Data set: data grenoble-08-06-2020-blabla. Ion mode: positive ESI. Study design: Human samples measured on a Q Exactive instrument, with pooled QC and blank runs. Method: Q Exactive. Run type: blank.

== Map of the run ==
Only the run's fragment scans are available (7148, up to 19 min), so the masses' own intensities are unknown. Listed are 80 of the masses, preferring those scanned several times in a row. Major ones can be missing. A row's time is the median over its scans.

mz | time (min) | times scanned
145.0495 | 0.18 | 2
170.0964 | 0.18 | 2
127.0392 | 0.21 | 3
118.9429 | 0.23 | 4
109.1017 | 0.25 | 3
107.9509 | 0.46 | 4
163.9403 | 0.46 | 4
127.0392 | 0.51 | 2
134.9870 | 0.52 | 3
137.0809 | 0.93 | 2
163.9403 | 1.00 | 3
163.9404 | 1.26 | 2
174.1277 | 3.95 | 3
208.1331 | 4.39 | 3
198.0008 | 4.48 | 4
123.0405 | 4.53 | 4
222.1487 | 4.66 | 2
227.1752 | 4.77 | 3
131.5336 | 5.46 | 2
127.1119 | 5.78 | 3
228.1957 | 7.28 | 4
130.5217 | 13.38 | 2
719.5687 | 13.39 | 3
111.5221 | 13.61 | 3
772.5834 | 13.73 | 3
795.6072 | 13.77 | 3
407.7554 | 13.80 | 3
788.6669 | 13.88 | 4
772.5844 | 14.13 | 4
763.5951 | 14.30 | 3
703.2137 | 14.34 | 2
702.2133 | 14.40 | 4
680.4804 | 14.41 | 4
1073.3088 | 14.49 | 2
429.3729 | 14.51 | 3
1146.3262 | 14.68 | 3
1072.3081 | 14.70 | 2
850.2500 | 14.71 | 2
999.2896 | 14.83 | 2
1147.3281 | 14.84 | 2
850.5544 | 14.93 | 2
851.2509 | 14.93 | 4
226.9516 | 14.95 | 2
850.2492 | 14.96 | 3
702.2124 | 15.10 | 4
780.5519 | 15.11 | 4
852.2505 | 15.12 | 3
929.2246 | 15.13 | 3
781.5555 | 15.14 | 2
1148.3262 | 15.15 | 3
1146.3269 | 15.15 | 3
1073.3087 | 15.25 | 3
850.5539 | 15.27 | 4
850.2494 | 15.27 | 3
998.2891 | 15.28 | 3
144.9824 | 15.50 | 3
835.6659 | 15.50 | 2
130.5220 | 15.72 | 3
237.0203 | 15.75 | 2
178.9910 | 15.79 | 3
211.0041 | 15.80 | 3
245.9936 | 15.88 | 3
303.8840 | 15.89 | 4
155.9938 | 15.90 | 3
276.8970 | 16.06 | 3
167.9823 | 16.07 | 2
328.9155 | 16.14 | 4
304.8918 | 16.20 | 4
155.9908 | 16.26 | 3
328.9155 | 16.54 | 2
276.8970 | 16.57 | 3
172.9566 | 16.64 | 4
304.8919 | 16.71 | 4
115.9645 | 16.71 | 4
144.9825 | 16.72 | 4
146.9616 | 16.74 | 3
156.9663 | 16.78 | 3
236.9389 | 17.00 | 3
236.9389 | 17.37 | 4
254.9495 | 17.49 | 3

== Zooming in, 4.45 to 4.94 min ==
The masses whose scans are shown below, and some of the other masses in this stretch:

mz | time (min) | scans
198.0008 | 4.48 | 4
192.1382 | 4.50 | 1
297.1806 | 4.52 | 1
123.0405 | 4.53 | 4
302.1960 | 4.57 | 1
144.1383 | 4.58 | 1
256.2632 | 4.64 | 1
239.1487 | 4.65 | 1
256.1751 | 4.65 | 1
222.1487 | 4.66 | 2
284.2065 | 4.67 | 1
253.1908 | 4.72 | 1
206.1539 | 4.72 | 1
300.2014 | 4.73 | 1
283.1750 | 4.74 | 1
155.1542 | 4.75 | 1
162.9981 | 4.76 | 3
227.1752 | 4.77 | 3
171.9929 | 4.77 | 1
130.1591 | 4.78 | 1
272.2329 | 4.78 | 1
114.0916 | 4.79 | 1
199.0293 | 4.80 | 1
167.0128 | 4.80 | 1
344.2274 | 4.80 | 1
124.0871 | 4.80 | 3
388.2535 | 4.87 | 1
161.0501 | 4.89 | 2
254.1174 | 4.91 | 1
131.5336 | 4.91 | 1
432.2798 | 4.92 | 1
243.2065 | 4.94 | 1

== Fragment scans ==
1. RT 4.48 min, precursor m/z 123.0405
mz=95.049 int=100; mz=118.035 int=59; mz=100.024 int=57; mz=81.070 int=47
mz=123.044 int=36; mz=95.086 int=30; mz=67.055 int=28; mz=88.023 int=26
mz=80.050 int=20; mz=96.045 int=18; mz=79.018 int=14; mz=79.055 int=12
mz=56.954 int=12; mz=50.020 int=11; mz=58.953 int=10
Likely magnesium adduct ion: MgC4H7N2O+. This scan alone may not settle the call. Estimated probability 0.90.

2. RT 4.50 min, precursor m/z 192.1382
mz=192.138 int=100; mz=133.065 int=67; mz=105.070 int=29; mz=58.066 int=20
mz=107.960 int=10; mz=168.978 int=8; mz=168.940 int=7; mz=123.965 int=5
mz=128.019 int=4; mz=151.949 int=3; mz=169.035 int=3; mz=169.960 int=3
Best ion formula, uncertain: C12H18NO+. Another ion of the same compound would help confirm this. Estimated probability 0.81.
Peak assignments: 192.138 precursor; 133.065 C9H9O+ (loss of C3H9N); 105.070 C8H9+ (loss of C4H9NO); 58.066 C3H8N+ (loss of C9H10O)

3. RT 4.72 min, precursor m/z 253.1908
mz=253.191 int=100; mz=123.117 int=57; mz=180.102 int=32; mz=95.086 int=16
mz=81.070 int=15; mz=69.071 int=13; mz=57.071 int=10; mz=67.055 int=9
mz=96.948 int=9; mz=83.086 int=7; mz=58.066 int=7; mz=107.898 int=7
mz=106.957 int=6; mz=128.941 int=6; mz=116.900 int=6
Likely formula C14H24N2O2 ([M+H]+, ion C14H25N2O2+). Estimated probability 0.89.
Possible structures for C14H24N2O2 [M+H]+ (probability): CC1CC(=O)N(C2CC(C)(C)NC(C)(C)C2)C1=O: 0.34; 1-(2,2,6,6-tetramethylpiperidin-4-yl)piperidine-2,6-dione, CC1(C)CC(N2C(=O)CCCC2=O)CC(C)(C)N1: 0.15; other: 0.51
Peak assignments: 253.191 precursor; 180.102 C10H14NO2+ (loss of C4H11N); 123.117 C9H15+ (loss of C5H10N2O2); 95.086 C7H11+ (loss of C7H14N2O2); 83.086 C6H11+ (loss of C8H14N2O2); 81.070 C6H9+ (loss of C8H16N2O2); 69.071 C5H9+ (loss of C9H16N2O2); 67.055 C5H7+ (loss of C9H18N2O2); 58.066 C3H8N+ (loss of C11H17NO2); 57.071 C4H9+ (loss of C10H16N2O2)

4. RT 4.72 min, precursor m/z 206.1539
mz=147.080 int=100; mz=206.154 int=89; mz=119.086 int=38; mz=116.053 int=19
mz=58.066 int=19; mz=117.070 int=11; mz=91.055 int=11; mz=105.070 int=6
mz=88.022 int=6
The ion is C13H20NO+. Estimated probability 0.99.
Peak assignments: 206.154 precursor; 147.080 C10H11O+ (loss of C3H9N); 119.086 C9H11+ (loss of C4H9NO); 117.070 C9H9+ (loss of C4H11NO); 105.070 C8H9+ (loss of C5H11NO); 91.055 C7H7+ (loss of C6H13NO); 58.066 C3H8N+ (loss of C10H12O)

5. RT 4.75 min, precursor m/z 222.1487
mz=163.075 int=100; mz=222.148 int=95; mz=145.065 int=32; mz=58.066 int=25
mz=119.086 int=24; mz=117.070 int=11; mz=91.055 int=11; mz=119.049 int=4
The ion is C13H20NO2+. Estimated probability 1.00.
Peak assignments: 222.148 precursor; 163.075 C10H11O2+ (loss of C3H9N); 145.065 C10H9O+; 119.086 C9H11+ (loss of C4H9NO2); 119.049 C8H7O+ (loss of C5H13NO); 117.070 C9H9+ (loss of C4H11NO2); 91.055 C7H7+ (loss of C6H13NO2); 58.066 C3H8N+ (loss of C10H12O2)

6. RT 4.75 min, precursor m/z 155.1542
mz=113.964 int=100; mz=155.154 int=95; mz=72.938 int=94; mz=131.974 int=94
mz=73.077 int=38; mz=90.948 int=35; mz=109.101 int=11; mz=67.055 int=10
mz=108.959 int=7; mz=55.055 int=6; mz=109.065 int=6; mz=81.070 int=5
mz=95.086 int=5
The ion is C9H19N2+. This scan alone may not settle the call. Much of the strong signal is not assigned to this ion.

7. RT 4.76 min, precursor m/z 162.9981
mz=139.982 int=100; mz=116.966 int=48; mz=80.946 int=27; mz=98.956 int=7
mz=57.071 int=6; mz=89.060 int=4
Reads as inorganic or metal-containing ion. Estimated probability 0.80.

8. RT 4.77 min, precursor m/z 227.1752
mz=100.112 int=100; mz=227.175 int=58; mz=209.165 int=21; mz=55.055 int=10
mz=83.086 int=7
Tentatively 1,8-diazacyclotetradecane-2,7-dione, O=C1CCCCC(=O)NCCCCCCN1 (C12H22N2O2, [M+H]+). Estimated probability 0.63.
Possible structures for C12H22N2O2 [M+H]+ (probability): 1,8-diazacyclotetradecane-2,7-dione, O=C1CCCCC(=O)NCCCCCCN1: 0.63; other: 0.37
Peak assignments: 227.175 precursor; 209.165 C12H21N2O+ (loss of H2O); 100.112 C6H14N+ (loss of C6H9NO2); 83.086 C6H11+ (loss of C6H12N2O2); 55.055 C4H7+ (loss of C8H16N2O2)

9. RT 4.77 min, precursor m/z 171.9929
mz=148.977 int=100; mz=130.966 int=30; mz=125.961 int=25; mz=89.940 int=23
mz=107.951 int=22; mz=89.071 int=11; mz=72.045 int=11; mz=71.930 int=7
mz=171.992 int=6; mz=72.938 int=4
Reads as inorganic or metal-containing ion. Estimated probability 0.80.

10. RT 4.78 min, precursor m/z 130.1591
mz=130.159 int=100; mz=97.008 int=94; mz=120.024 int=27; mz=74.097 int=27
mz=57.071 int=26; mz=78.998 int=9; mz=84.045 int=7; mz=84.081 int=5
Best ion formula, uncertain: C8H20N+.

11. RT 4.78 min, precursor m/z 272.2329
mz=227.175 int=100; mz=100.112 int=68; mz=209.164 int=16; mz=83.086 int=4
Neutral losses: C2H7N to 227.175.

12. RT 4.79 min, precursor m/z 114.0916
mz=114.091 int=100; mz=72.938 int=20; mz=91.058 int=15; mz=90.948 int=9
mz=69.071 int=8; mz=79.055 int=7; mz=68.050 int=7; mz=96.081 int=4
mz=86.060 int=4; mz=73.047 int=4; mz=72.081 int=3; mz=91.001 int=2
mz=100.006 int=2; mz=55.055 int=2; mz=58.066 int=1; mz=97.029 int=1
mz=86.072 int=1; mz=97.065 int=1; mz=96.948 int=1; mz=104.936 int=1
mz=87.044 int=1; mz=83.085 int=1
Likely formula C6H11NO ([M+H]+, ion C6H12NO+).

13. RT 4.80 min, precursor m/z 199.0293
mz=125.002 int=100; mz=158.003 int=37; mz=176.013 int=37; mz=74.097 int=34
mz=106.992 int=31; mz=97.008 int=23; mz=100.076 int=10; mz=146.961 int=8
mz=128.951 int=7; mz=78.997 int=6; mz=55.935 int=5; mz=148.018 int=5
Unknown.

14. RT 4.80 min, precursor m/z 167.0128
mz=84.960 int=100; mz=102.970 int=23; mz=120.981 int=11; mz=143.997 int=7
Reads as inorganic or metal-containing ion. Estimated probability 0.80.

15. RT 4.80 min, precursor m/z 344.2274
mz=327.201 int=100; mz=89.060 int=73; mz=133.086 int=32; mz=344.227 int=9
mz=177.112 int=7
heptaethylene glycol, OCCOCCOCCOCCOCCOCCOCCO; C14H30O8, [M+NH4]+. No standard was run. Estimated probability 0.94.
Possible structures for C14H30O8 [M+NH4]+ (probability): heptaethylene glycol, OCCOCCOCCOCCOCCOCCOCCO: 0.94; other: 0.06
Peak assignments: 344.227 precursor; 177.112 C8H17O4+; 133.086 C6H13O3+; 89.060 C4H9O2+

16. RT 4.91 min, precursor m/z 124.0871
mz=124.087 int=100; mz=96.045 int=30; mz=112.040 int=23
Best ion formula, uncertain: C6H10N3+.

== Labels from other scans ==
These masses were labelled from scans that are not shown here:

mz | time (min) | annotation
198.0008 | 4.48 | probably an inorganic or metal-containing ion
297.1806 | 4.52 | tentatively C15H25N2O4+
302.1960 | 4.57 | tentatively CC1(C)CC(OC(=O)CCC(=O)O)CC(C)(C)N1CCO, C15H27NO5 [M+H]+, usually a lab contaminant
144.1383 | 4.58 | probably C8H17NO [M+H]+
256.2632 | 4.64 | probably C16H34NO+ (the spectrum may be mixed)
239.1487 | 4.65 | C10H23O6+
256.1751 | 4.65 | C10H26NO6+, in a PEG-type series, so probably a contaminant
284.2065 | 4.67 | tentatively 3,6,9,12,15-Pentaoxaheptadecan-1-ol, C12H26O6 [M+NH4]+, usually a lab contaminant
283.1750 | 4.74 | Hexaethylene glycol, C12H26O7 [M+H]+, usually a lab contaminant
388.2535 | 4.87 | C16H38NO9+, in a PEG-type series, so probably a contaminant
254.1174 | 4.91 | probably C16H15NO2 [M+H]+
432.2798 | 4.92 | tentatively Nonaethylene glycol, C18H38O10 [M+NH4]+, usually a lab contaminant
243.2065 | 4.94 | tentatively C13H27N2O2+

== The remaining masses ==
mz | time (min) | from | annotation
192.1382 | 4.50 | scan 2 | tentatively C12H18NO+
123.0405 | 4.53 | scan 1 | probably a magnesium adduct ion
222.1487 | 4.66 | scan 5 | C13H20NO2+
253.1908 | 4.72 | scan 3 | probably C14H24N2O2 [M+H]+
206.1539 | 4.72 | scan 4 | C13H20NO+
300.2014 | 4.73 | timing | probably [M+NH4]+ of the molecule that gives 283.1750 (Hexaethylene glycol), usually a lab contaminant
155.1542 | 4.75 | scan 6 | probably C9H19N2+ (the spectrum may be mixed)
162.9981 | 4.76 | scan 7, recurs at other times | probably an inorganic or metal-containing ion (perhaps background, or a peak's tail)
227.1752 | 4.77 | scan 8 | tentatively 1,8-diazacyclotetradecane-2,7-dione, C12H22N2O2 [M+H]+, usually a lab contaminant
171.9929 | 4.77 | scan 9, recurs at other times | probably an inorganic or metal-containing ion (perhaps background, or a peak's tail)
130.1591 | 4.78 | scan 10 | tentatively C8H20N+
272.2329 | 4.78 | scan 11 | unlabelled
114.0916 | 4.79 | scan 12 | probably C6H11NO [M+H]+
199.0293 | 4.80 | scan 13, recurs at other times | unlabelled (perhaps background, or a peak's tail)
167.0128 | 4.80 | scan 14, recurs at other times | probably an inorganic or metal-containing ion (perhaps background, or a peak's tail)
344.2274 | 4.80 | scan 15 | heptaethylene glycol, C14H30O8 [M+NH4]+, usually a lab contaminant
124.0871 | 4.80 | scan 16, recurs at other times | tentatively C6H10N3+ (perhaps background, or a peak's tail)
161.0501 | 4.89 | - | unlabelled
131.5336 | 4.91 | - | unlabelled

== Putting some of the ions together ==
- At 4.74 min, 2 masses probably come from one molecule, Hexaethylene glycol (C12H26O7), usually a lab contaminant: 283.1750 [M+H]+ and 300.2014 [M+NH4]+.